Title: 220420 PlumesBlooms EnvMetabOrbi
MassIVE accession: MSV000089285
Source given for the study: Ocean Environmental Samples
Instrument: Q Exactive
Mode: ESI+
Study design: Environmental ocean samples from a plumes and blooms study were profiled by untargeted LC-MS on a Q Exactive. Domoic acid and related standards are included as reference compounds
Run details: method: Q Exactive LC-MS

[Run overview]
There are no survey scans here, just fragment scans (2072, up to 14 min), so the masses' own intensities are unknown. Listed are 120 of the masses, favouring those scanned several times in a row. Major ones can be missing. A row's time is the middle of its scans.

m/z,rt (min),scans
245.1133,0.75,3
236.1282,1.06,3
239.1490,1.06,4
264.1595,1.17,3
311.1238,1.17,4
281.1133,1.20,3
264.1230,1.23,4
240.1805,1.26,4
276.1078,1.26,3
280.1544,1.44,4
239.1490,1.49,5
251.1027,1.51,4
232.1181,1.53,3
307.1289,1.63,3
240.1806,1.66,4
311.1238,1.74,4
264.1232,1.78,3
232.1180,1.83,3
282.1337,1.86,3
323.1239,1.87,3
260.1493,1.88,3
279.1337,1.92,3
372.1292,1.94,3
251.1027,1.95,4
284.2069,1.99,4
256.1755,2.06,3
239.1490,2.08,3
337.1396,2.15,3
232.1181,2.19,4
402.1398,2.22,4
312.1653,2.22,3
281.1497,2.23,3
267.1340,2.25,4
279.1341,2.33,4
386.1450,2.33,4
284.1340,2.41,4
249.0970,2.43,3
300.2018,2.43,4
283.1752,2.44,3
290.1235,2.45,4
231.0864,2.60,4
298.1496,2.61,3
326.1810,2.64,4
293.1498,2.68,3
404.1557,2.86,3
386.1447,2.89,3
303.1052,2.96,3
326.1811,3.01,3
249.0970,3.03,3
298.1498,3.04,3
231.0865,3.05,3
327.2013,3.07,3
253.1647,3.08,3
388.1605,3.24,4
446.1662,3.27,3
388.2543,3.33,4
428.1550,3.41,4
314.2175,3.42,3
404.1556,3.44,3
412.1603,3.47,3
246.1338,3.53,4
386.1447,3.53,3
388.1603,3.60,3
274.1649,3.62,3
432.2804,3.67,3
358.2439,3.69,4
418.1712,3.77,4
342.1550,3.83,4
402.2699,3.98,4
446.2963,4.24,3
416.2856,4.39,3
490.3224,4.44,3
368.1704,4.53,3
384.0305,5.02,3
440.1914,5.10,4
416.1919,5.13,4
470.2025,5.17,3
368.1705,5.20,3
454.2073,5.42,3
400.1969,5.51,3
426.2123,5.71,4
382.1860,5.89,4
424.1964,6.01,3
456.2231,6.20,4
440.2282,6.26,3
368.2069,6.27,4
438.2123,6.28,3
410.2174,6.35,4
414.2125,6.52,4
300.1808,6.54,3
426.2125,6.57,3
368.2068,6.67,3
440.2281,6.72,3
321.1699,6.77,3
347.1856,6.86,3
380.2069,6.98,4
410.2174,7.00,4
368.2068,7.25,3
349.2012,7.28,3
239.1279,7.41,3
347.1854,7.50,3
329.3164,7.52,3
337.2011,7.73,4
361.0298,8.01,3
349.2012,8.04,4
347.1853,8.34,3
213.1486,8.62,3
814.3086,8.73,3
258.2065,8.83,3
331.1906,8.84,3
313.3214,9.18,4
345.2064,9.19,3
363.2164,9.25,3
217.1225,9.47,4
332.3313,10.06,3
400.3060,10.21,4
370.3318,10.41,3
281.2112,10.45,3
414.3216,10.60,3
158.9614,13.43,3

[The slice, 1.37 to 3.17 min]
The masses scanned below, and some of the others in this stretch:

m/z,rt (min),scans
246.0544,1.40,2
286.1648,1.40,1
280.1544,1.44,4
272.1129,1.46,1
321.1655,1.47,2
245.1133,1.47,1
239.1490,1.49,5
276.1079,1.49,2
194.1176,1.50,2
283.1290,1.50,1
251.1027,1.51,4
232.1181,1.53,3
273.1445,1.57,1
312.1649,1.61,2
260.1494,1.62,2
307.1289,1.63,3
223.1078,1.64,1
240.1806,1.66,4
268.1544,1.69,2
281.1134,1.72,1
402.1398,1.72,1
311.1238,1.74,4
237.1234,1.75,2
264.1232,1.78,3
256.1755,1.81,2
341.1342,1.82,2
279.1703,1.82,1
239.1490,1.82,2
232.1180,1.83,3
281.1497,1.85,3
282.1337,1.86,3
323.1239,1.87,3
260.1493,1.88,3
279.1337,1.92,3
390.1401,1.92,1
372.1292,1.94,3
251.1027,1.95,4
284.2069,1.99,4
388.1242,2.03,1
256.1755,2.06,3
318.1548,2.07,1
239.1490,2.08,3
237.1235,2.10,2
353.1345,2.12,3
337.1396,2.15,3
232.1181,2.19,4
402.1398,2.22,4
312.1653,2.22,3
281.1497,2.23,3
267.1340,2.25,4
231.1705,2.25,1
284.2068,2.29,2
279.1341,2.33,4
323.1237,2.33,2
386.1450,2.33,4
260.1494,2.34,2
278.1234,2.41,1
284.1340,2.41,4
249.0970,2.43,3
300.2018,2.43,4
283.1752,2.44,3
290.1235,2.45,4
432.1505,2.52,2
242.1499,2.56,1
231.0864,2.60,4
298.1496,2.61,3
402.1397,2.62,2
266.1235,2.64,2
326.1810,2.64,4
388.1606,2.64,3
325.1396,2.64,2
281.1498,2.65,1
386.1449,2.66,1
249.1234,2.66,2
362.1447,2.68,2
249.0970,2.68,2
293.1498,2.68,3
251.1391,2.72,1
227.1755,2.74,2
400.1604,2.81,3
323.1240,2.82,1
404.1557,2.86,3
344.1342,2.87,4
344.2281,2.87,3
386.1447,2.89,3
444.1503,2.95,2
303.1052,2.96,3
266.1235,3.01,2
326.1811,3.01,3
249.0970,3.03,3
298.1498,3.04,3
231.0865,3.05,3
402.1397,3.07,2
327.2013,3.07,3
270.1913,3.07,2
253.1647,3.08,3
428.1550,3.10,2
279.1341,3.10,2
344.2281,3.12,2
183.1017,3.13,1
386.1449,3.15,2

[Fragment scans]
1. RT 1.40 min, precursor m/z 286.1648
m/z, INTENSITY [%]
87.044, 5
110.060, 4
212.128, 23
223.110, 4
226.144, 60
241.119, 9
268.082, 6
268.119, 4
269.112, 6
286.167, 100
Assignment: Tentative composition C14H24NO5+.
Assigned peaks:
87.044 = C4H7O2+
110.060 = C6H8NO+
212.128 = C11H18NO3+ (loss of C3H6O2)
226.144 = C12H20NO3+ (loss of C2H4O2)
286.167 = C14H24NO5+ (precursor)

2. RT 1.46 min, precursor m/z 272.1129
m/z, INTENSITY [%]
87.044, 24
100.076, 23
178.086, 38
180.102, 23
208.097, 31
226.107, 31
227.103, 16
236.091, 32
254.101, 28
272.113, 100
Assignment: Ion C12H18NO6+, likely [M+H]+ of C12H17NO6; structure open.
Assigned peaks:
87.044 = C4H7O2+
100.076 = C5H10NO+
178.086 = C10H12NO2+ (loss of C2H6O4)
180.102 = C10H14NO2+ (loss of C2H4O4)
208.097 = C11H14NO3+ (loss of CH2O2 + H2O)
226.107 = C11H16NO4+ (loss of CH2O2)
236.091 = C12H14NO4+ (loss of 2 H2O)
272.113 = C12H18NO6+ (precursor)

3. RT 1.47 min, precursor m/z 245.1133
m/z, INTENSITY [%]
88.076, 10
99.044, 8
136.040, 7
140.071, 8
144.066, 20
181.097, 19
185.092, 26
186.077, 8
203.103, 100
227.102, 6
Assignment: Composition C10H17N2O5+; not identified further. Likely class: Carboxylic acids and derivatives.
Assigned peaks:
88.076 = C4H10NO+
99.044 = C5H7O2+
136.040 = C7H6NO2+
140.071 = C7H10NO2+
144.066 = C6H10NO3+
181.097 = C9H13N2O2+ (loss of CH2O2 + H2O)
185.092 = C8H13N2O3+ (loss of C2H4O2)
186.077 = C8H12NO4+ (loss of C2H5NO)
203.103 = C8H15N2O4+ (loss of C2H2O)
227.102 = C10H15N2O4+ (loss of H2O)

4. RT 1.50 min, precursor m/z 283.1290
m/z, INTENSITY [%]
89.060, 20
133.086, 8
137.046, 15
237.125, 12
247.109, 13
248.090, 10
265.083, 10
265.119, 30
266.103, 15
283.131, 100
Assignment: Composition C13H19N2O5+; not identified further.
Assigned peaks:
89.060 = C4H9O2+
133.086 = C6H13O3+
265.119 = C13H17N2O4+ (loss of H2O)
266.103 = C13H16NO5+ (loss of NH3)
283.131 = C13H19N2O5+ (precursor)

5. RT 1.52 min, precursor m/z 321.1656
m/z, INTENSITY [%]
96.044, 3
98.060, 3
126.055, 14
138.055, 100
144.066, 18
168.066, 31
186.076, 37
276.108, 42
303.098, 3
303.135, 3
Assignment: Composition C13H25N2O7+; not identified further. Likely class: Organooxygen compounds.
Assigned peaks:
126.055 = C6H8NO2+
138.055 = C7H8NO2+
144.066 = C6H10NO3+
168.066 = C8H10NO3+
186.076 = C8H12NO4+
276.108 = C11H18NO7+ (loss of C2H7N)

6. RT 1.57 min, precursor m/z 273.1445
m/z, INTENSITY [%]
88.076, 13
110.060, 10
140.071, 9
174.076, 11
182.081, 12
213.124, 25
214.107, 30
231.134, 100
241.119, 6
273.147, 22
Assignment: Composition C12H21N2O5+; not identified further.
Assigned peaks:
88.076 = C4H10NO+
110.060 = C6H8NO+
140.071 = C7H10NO2+
174.076 = C7H12NO4+ (loss of C5H9NO)
182.081 = C9H12NO3+ (loss of C3H9NO2)
213.124 = C10H17N2O3+ (loss of C2H4O2)
214.107 = C10H16NO4+ (loss of C2H5NO)
231.134 = C10H19N2O4+ (loss of C2H2O)
241.119 = C11H17N2O4+ (loss of CH4O)
273.147 = C12H21N2O5+ (precursor)

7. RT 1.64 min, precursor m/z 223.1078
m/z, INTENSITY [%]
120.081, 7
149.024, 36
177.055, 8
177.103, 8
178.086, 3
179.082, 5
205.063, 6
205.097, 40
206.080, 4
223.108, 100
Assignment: Composition C11H15N2O3+; not identified further.
Assigned peaks:
120.081 = C8H10N+
149.024 = C8H5O3+ (loss of C3H10N2)
177.055 = C10H9O3+ (loss of CH6N2)
177.103 = C10H13N2O+ (loss of CH2O2)
178.086 = C10H12NO2+ (loss of CH3NO)
179.082 = C9H11N2O2+ (loss of C2H4O)
205.097 = C11H13N2O2+ (loss of H2O)
223.108 = C11H15N2O3+ (precursor)

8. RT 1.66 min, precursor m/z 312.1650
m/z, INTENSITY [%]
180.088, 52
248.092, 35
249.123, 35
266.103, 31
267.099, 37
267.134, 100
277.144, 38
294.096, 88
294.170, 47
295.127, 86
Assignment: No annotation.

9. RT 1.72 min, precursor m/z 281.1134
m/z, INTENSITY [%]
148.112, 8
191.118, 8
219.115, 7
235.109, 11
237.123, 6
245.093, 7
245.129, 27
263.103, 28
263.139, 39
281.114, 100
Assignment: Tentative composition C13H17N2O5+. The call may need more than this one scan.

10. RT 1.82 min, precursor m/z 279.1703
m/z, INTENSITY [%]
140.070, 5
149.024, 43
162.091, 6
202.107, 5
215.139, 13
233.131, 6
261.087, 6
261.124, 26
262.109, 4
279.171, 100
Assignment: Tentative composition C15H23N2O3+. This ion alone may not settle the call.
Assigned peaks:
140.070 = C7H10NO2+
149.024 = C8H5O3+
162.091 = C10H12NO+
215.139 = C10H19N2O3+ (loss of C5H4)
279.171 = C15H23N2O3+ (precursor)

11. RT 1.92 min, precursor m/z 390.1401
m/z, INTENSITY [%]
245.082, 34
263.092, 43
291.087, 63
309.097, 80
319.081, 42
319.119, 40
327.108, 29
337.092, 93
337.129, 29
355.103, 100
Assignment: Ion C16H24NO10+, likely [M+NH4]+ of C16H20O10; structure open.
Assigned peaks:
245.082 = C14H13O4+
263.092 = C14H15O5+
291.087 = C15H15O6+
309.097 = C15H17O7+
319.081 = C16H15O7+
327.108 = C15H19O8+ (loss of CH5NO2)
337.092 = C16H17O8+ (loss of 2 H2O + NH3)
355.103 = C16H19O9+ (loss of H2O + NH3)

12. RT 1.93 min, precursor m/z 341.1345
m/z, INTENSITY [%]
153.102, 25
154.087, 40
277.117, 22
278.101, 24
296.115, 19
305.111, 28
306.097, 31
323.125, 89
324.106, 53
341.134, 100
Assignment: Composition C15H21N2O7+; not identified further.
Assigned peaks:
153.102 = C8H13N2O+
154.087 = C8H12NO2+
306.097 = C15H16NO6+ (loss of H2O + NH3)
323.125 = C15H19N2O6+ (loss of H2O)
341.134 = C15H21N2O7+ (precursor)

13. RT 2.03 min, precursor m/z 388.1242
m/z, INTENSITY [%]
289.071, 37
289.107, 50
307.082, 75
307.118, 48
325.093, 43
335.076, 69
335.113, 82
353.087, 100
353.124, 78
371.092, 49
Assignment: Ion C16H22NO10+, likely [M+NH4]+ of C16H18O10; structure open.
Assigned peaks:
289.071 = C15H13O6+
307.082 = C15H15O7+
325.093 = C15H17O8+ (loss of CH5NO2)
335.076 = C16H15O8+ (loss of 2 H2O + NH3)
353.087 = C16H17O9+ (loss of H2O + NH3)

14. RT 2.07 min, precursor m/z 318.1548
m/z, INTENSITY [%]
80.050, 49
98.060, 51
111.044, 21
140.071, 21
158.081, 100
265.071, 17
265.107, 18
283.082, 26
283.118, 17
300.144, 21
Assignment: Composition C14H24NO7+; not identified further.
Assigned peaks:
80.050 = C5H6N+
98.060 = C5H8NO+
111.044 = C6H7O2+
140.071 = C7H10NO2+
158.081 = C7H12NO3+
265.107 = C14H17O5+ (loss of 2 H2O + NH3)
283.118 = C14H19O6+ (loss of H2O + NH3)
300.144 = C14H22NO6+ (loss of H2O)

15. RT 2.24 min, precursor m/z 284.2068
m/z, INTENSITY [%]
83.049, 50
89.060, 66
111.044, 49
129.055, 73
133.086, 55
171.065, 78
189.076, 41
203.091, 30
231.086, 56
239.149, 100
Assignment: Ion C12H30NO6+, likely [M+NH4]+ of C12H26O6; structure open.
Assigned peaks:
83.049 = C5H7O+
89.060 = C4H9O2+
111.044 = C6H7O2+
129.055 = C6H9O3+
133.086 = C6H13O3+
239.149 = C10H23O6+ (loss of C2H7N)

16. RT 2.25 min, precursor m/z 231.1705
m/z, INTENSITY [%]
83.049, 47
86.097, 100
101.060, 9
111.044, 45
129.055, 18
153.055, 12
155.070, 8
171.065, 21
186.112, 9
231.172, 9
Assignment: Ion C11H23N2O3+, likely [M+H]+ of C11H22N2O3; structure open. Likely class: Carboxylic acids and derivatives.
Assigned peaks:
83.049 = C5H7O+
86.097 = C5H12N+
101.060 = C5H9O2+
111.044 = C6H7O2+
129.055 = C6H9O3+
186.112 = C9H16NO3+ (loss of C2H7N)
231.172 = C11H23N2O3+ (precursor)

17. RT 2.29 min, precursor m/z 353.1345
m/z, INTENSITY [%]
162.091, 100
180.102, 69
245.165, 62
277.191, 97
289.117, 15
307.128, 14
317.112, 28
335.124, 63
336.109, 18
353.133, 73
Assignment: Composition C16H21N2O7+; not identified further.
Assigned peaks:
162.091 = C10H12NO+
180.102 = C10H14NO2+
335.124 = C16H19N2O6+ (loss of H2O)
336.109 = C16H18NO7+ (loss of NH3)
353.133 = C16H21N2O7+ (precursor)

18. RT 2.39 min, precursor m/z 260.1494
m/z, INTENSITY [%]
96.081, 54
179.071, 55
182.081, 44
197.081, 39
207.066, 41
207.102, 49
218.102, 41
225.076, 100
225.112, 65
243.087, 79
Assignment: Tentative composition C12H22NO5+.
Assigned peaks:
179.071 = C10H11O3+
182.081 = C9H12NO3+
197.081 = C10H13O4+
207.102 = C12H15O3+ (loss of 2 H2O + NH3)
218.102 = C9H16NO5+ (loss of C3H6)
225.112 = C12H17O4+ (loss of H2O + NH3)

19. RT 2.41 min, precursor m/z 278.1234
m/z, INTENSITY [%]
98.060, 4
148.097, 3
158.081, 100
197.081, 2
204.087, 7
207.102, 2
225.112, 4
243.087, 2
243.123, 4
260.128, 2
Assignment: Ion C11H20NO7+, likely [M+H]+ of C11H19NO7; structure open. Likely class: Carboxylic acids and derivatives.
Assigned peaks:
158.081 = C7H12NO3+
204.087 = C8H14NO5+ (loss of C3H6O2)

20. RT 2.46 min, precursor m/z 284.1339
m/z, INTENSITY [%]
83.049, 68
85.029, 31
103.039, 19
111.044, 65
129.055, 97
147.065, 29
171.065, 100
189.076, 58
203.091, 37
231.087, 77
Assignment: Ion C10H22NO8+, likely [M+NH4]+ of C10H18O8; structure open.
Assigned peaks:
83.049 = C5H7O+
85.029 = C4H5O2+
103.039 = C4H7O3+
111.044 = C6H7O2+
129.055 = C6H9O3+
147.065 = C6H11O4+
171.065 = C8H11O4+
189.076 = C8H13O5+
203.091 = C9H15O5+
231.087 = C10H15O6+ (loss of 2 H2O + NH3)

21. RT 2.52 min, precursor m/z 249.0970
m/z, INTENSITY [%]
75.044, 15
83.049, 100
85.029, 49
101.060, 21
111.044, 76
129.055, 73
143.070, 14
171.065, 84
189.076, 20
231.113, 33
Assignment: Comes out with scan 20, and together they fit one molecule, C10H18O8, as [M+NH4]+ there and [M+H-H2O]+ here. That would make the ion C10H17O7+.
Assigned peaks:
75.044 = C3H7O2+
83.049 = C5H7O+
85.029 = C4H5O2+
101.060 = C5H9O2+
111.044 = C6H7O2+
129.055 = C6H9O3+
143.070 = C7H11O3+
171.065 = C8H11O4+ (loss of C2H6O3)
189.076 = C8H13O5+ (loss of C2H4O2)

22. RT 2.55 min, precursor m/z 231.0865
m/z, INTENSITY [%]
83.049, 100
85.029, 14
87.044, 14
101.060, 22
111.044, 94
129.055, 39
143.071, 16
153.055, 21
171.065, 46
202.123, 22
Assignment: Composition C10H15O6+; not identified further.
Assigned peaks:
83.049 = C5H7O+
85.029 = C4H5O2+
87.044 = C4H7O2+
101.060 = C5H9O2+
111.044 = C6H7O2+
129.055 = C6H9O3+
143.071 = C7H11O3+ (loss of C3H4O3)
153.055 = C8H9O3+ (loss of C2H6O3)
171.065 = C8H11O4+ (loss of C2H4O2)

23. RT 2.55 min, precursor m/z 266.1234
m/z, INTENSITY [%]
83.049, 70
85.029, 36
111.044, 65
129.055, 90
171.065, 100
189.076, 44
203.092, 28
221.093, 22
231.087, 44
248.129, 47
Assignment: Ion C10H20NO7+, likely [M+NH4]+ of C10H16O7; structure open.
Assigned peaks:
83.049 = C5H7O+
85.029 = C4H5O2+
111.044 = C6H7O2+
129.055 = C6H9O3+
171.065 = C8H11O4+
189.076 = C8H13O5+ (loss of C2H7NO2)
203.092 = C9H15O5+ (loss of CH5NO2)
231.087 = C10H15O6+ (loss of H2O + NH3)

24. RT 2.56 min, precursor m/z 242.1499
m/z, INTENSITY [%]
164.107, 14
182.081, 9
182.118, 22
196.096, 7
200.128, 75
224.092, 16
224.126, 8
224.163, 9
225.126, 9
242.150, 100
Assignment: Ion C11H20N3O3+, likely [M+H]+ of C11H19N3O3; structure open.
Ranked candidates for C11H19N3O3 [M+H]+:
CC1(O)CC2CNC(=N)NC2(C)C(=O)CC1O, p=0.06
CC12CC3CNC(=N)NC3(C)C(O)(CC1O)O2, p=0.04
not listed, p=0.90
Assigned peaks:
164.107 = C10H14NO+ (loss of CH6N2O2)
182.081 = C9H12NO3+ (loss of C2H8N2)
182.118 = C10H16NO2+ (loss of CH4N2O)
200.128 = C10H18NO3+ (loss of CH2N2)
242.150 = C11H20N3O3+ (precursor)

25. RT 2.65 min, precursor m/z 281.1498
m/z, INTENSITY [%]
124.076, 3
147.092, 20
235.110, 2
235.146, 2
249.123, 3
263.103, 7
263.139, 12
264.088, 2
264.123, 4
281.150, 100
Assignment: Composition C14H21N2O4+; not identified further.
Assigned peaks:
124.076 = C7H10NO+
147.092 = C9H11N2+
263.139 = C14H19N2O3+ (loss of H2O)
264.123 = C14H18NO4+ (loss of NH3)
281.150 = C14H21N2O4+ (precursor)

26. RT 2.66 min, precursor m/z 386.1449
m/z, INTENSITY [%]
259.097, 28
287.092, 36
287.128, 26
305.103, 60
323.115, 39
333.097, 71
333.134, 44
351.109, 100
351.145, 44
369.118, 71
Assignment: Composition C17H24NO9+; not identified further.
Assigned peaks:
259.097 = C15H15O4+
287.092 = C16H15O5+
305.103 = C16H17O6+
333.097 = C17H17O7+ (loss of 2 H2O + NH3)
351.109 = C17H19O8+ (loss of H2O + NH3)
369.118 = C17H21O9+ (loss of NH3)

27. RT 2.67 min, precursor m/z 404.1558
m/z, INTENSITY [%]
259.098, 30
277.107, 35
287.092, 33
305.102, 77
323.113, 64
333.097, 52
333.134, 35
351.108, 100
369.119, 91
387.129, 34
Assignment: Ion C17H26NO10+, likely [M+NH4]+ of C17H22O10; structure open.
Assigned peaks:
259.098 = C15H15O4+
277.107 = C15H17O5+
287.092 = C16H15O5+
305.102 = C16H17O6+
323.113 = C16H19O7+
333.097 = C17H17O7+
351.108 = C17H19O8+ (loss of 2 H2O + NH3)
369.119 = C17H21O9+ (loss of H2O + NH3)
387.129 = C17H23O10+ (loss of NH3)

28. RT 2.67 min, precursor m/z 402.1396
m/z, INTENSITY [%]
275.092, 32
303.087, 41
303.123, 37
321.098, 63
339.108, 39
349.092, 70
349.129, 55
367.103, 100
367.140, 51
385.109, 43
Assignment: Ion C17H24NO10+, likely [M+NH4]+ of C17H20O10; structure open.
Assigned peaks:
275.092 = C15H15O5+
303.087 = C16H15O6+
321.098 = C16H17O7+
339.108 = C16H19O8+ (loss of CH5NO2)
349.092 = C17H17O8+ (loss of 2 H2O + NH3)
367.103 = C17H19O9+ (loss of H2O + NH3)

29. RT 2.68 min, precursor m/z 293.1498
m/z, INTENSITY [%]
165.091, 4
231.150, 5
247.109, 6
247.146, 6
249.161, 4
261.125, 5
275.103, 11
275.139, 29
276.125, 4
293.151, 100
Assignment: Composition C15H21N2O4+; not identified further.
Assigned peaks:
165.091 = C10H13O2+
231.150 = C14H19N2O+ (loss of CH2O3)
249.161 = C14H21N2O2+ (loss of CO2)
261.125 = C14H17N2O3+ (loss of CH4O)
275.139 = C15H19N2O3+ (loss of H2O)
293.151 = C15H21N2O4+ (precursor)

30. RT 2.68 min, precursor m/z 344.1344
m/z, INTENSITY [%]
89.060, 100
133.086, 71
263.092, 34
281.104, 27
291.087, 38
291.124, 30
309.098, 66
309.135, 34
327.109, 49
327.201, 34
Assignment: Ion C15H22NO8+, likely [M+NH4]+ of C15H18O8; structure open.
Assigned peaks:
89.060 = C4H9O2+
133.086 = C6H13O3+
263.092 = C14H15O5+
291.087 = C15H15O6+ (loss of 2 H2O + NH3)
309.098 = C15H17O7+ (loss of H2O + NH3)

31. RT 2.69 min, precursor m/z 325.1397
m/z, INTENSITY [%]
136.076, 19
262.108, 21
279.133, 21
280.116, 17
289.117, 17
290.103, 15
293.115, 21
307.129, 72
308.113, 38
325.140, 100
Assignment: Composition C15H21N2O6+; not identified further.
Assigned peaks:
136.076 = C8H10NO+
262.108 = C14H16NO4+ (loss of CH5NO2)
290.103 = C15H16NO5+ (loss of H2O + NH3)
293.115 = C14H17N2O5+ (loss of CH4O)
307.129 = C15H19N2O5+ (loss of H2O)
308.113 = C15H18NO6+ (loss of NH3)
325.140 = C15H21N2O6+ (precursor)

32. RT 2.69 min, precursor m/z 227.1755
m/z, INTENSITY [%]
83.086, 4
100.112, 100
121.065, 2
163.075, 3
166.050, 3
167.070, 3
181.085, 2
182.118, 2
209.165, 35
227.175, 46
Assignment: Composition C12H23N2O2+; not identified further.
Assigned peaks:
83.086 = C6H11+
100.112 = C6H14N+
209.165 = C12H21N2O+ (loss of H2O)
227.175 = C12H23N2O2+ (precursor)

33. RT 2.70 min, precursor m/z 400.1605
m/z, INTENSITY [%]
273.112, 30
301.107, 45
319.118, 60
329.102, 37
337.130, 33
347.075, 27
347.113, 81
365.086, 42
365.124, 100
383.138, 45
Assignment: Ion C18H26NO9+, likely [M+NH4]+ of C18H22O9; structure open.
Assigned peaks:
273.112 = C16H17O4+
301.107 = C17H17O5+
319.118 = C17H19O6+
329.102 = C18H17O6+
347.113 = C18H19O7+ (loss of 2 H2O + NH3)
365.124 = C18H21O8+ (loss of H2O + NH3)

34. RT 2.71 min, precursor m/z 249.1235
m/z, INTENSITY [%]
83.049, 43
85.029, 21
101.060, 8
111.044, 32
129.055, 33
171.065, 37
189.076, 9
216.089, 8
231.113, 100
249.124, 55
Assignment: Composition C13H17N2O3+; not identified further.
Assigned peaks:
83.049 = C5H7O+
85.029 = C4H5O2+
101.060 = C5H9O2+
111.044 = C6H7O2+
129.055 = C6H9O3+
231.113 = C13H15N2O2+ (loss of H2O)
249.124 = C13H17N2O3+ (precursor)

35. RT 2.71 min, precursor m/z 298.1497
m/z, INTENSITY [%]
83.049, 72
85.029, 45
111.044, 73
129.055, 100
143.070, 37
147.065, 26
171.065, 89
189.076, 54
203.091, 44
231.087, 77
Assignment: Ion C11H24NO8+, likely [M+NH4]+ of C11H20O8; structure open.
Assigned peaks:
83.049 = C5H7O+
85.029 = C4H5O2+
111.044 = C6H7O2+
129.055 = C6H9O3+
143.070 = C7H11O3+
147.065 = C6H11O4+
171.065 = C8H11O4+
189.076 = C8H13O5+
203.091 = C9H15O5+
231.087 = C10H15O6+

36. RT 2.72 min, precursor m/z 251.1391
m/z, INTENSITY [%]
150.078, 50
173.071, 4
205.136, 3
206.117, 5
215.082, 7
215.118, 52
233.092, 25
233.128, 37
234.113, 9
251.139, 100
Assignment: Ion C13H19N2O3+, likely [M+H]+ of C13H18N2O3; structure open.
Assigned peaks:
173.071 = C10H9N2O+
206.117 = C12H16NO2+ (loss of CH3NO)
215.118 = C13H15N2O+ (loss of 2 H2O)
233.128 = C13H17N2O2+ (loss of H2O)
234.113 = C13H16NO3+ (loss of NH3)
251.139 = C13H19N2O3+ (precursor)

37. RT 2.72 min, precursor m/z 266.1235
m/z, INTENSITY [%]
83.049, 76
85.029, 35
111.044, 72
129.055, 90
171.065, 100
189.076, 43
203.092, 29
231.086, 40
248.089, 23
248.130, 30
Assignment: Ion C10H20NO7+, likely [M+NH4]+ of C10H16O7; structure open.
Assigned peaks:
83.049 = C5H7O+
85.029 = C4H5O2+
111.044 = C6H7O2+
129.055 = C6H9O3+
171.065 = C8H11O4+
189.076 = C8H13O5+ (loss of C2H7NO2)
203.092 = C9H15O5+ (loss of CH5NO2)
231.086 = C10H15O6+ (loss of H2O + NH3)

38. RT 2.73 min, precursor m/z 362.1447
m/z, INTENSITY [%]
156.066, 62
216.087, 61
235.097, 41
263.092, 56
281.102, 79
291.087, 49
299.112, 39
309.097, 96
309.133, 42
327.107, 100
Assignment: Composition C15H24NO9+; not identified further.
Assigned peaks:
156.066 = C7H10NO3+
216.087 = C9H14NO5+
235.097 = C13H15O4+
263.092 = C14H15O5+
281.102 = C14H17O6+
291.087 = C15H15O6+
299.112 = C14H19O7+ (loss of CH5NO2)
309.097 = C15H17O7+ (loss of 2 H2O + NH3)
327.107 = C15H19O8+ (loss of H2O + NH3)

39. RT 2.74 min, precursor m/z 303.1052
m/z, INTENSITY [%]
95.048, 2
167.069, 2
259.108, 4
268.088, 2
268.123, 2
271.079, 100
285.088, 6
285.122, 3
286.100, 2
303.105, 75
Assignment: Ion C11H20NaO8+, likely [M+Na]+ of C11H20O8; structure open. This ion alone may not settle the call.
Assigned peaks:
271.079 = C10H16NaO7+ (loss of CH4O)
303.105 = C11H20NaO8+ (precursor)

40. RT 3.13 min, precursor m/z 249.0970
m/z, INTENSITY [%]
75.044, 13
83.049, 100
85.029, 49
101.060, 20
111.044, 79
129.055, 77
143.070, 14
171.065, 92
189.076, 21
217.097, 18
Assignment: Ion C10H17O7+, likely [M+H]+ of C10H16O7; structure open.
Assigned peaks:
75.044 = C3H7O2+
83.049 = C5H7O+
85.029 = C4H5O2+
101.060 = C5H9O2+
111.044 = C6H7O2+
129.055 = C6H9O3+
143.070 = C7H11O3+
171.065 = C8H11O4+ (loss of C2H6O3)
189.076 = C8H13O5+ (loss of C2H4O2)

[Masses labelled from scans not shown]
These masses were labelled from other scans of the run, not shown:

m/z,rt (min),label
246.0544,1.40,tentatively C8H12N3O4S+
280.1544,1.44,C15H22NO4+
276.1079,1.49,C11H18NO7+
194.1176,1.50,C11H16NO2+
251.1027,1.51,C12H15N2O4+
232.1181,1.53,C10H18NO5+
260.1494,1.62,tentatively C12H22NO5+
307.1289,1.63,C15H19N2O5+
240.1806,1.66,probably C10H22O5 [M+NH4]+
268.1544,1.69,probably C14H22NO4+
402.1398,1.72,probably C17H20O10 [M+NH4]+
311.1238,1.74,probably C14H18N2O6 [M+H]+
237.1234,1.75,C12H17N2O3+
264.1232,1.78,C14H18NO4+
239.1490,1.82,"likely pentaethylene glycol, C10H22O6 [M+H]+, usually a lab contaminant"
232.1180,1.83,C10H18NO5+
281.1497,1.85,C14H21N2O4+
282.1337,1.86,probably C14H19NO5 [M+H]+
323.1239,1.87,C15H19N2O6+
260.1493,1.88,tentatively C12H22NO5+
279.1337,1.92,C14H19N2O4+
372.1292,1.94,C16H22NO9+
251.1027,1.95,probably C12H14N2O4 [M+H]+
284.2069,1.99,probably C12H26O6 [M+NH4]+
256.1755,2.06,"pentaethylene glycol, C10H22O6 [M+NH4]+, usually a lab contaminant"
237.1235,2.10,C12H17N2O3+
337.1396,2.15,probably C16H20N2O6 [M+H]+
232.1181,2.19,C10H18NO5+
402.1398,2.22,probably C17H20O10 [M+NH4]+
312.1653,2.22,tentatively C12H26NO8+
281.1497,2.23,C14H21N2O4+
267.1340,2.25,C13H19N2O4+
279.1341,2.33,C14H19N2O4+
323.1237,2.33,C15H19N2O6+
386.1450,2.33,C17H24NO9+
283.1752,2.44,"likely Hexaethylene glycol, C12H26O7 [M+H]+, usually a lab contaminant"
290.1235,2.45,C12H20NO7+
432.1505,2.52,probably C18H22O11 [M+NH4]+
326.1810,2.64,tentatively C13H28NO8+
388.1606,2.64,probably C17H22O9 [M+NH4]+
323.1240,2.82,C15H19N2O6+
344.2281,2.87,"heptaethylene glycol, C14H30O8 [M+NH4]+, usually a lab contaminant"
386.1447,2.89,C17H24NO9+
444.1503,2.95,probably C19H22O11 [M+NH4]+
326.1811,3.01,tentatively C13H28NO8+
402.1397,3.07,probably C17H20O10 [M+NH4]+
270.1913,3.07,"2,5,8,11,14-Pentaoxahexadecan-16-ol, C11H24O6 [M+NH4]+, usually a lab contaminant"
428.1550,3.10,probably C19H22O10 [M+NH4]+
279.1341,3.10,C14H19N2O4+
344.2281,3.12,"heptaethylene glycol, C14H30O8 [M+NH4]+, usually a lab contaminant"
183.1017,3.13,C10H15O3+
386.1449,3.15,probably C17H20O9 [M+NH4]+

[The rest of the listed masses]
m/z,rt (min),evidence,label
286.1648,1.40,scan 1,tentatively C14H24NO5+
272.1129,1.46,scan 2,probably C12H17NO6 [M+H]+
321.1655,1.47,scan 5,C13H25N2O7+
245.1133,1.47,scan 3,C10H17N2O5+
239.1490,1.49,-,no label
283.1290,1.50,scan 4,C13H19N2O5+
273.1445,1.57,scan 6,C12H21N2O5+
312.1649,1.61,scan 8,no label
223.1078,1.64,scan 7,C11H15N2O3+
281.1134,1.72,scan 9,tentatively C13H17N2O5+
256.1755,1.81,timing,"probably [M+NH4]+ of the molecule that gives 239.1490 (likely pentaethylene glycol), usually a lab contaminant"
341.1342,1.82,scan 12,C15H21N2O7+
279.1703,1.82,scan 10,tentatively C15H23N2O3+
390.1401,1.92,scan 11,probably C16H20O10 [M+NH4]+
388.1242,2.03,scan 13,probably C16H18O10 [M+NH4]+
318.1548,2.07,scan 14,C14H24NO7+
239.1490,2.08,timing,"probably [M+H]+ of the molecule that gives 256.1755 (pentaethylene glycol), usually a lab contaminant"
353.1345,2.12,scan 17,C16H21N2O7+
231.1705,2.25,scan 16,probably C11H22N2O3 [M+H]+
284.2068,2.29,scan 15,probably C12H26O6 [M+NH4]+
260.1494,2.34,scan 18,tentatively C12H22NO5+
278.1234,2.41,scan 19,probably C11H19NO7 [M+H]+
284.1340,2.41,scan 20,probably C10H18O8 [M+NH4]+
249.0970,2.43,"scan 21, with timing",probably [M+H-H2O]+ of the molecule that gives 284.1340 (C10H18O8)
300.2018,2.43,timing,"probably [M+NH4]+ of the molecule that gives 283.1752 (likely Hexaethylene glycol), usually a lab contaminant"
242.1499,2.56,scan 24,probably C11H19N3O3 [M+H]+
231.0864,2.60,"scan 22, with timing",probably [M+H-H2O]+ of the molecule that gives 266.1235 (C10H16O7)
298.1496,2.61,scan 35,probably C11H20O8 [M+NH4]+
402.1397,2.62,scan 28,probably C17H20O10 [M+NH4]+
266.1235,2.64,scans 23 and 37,probably C10H16O7 [M+NH4]+
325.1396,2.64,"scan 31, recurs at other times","C15H21N2O6+ (perhaps background, or a peak's tail)"
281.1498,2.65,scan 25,C14H21N2O4+
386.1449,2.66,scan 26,C17H24NO9+
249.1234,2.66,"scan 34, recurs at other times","C13H17N2O3+ (perhaps background, or a peak's tail)"
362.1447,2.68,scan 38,C15H24NO9+
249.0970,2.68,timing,probably [M+H]+ of the molecule that gives 266.1235 (C10H16O7)
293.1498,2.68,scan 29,C15H21N2O4+
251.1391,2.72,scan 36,probably C13H18N2O3 [M+H]+
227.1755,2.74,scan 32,C12H23N2O2+
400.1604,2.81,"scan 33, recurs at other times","probably C18H22O9 [M+NH4]+ (perhaps background, or a peak's tail)"
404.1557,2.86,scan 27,probably C17H22O10 [M+NH4]+
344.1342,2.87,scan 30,probably C15H18O8 [M+NH4]+
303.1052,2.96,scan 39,probably C11H20O8 [M+Na]+
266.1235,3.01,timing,probably [M+NH4]+ of the molecule that gives 249.0970 (C10H16O7)
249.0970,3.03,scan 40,probably C10H16O7 [M+H]+
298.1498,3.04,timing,probably [M+NH4]+ of the molecule that gives 303.1052 (C11H20O8)
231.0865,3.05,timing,probably [M+H-H2O]+ of the molecule that gives 249.0970 (C10H16O7)
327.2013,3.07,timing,"probably [M+H]+ of the molecule that gives 344.2281 (heptaethylene glycol), usually a lab contaminant"
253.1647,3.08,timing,"probably [M+H]+ of the molecule that gives 270.1913 (2,5,8,11,14-Pentaoxahexadecan-16-ol), usually a lab contaminant"

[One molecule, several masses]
- At 1.82 min, 2 masses probably come from one molecule, likely pentaethylene glycol (C10H22O6), usually a lab contaminant: 239.1490 [M+H]+ and 256.1755 [M+NH4]+.
- At 2.06 min, 2 masses probably come from one molecule, pentaethylene glycol (C10H22O6), usually a lab contaminant: 256.1755 [M+NH4]+ and 239.1490 [M+H]+.
- At 2.41 min, 2 masses probably come from one molecule, C10H18O8: 284.1340 [M+NH4]+ and 249.0970 [M+H-H2O]+.
- At 2.44 min, 2 masses probably come from one molecule, likely Hexaethylene glycol (C12H26O7), usually a lab contaminant: 283.1752 [M+H]+ and 300.2018 [M+NH4]+.
- At 2.64 min, 3 masses probably come from one molecule, C10H16O7: 266.1235 [M+NH4]+, 249.0970 [M+H]+ and 231.0864 [M+H-H2O]+.
- At 2.96 min, 2 masses probably come from one molecule, C11H20O8: 303.1052 [M+Na]+ and 298.1498 [M+NH4]+.
- At 3.03 min, 3 masses probably come from one molecule, C10H16O7: 249.0970 [M+H]+, 266.1235 [M+NH4]+ and 231.0865 [M+H-H2O]+.
- At 3.07 min, 2 masses probably come from one molecule, 2,5,8,11,14-Pentaoxahexadecan-16-ol (C11H24O6), usually a lab contaminant: 270.1913 [M+NH4]+ and 253.1647 [M+H]+.
- At 3.12 min, 2 masses probably come from one molecule, heptaethylene glycol (C14H30O8), usually a lab contaminant: 344.2281 [M+NH4]+ and 327.2013 [M+H]+.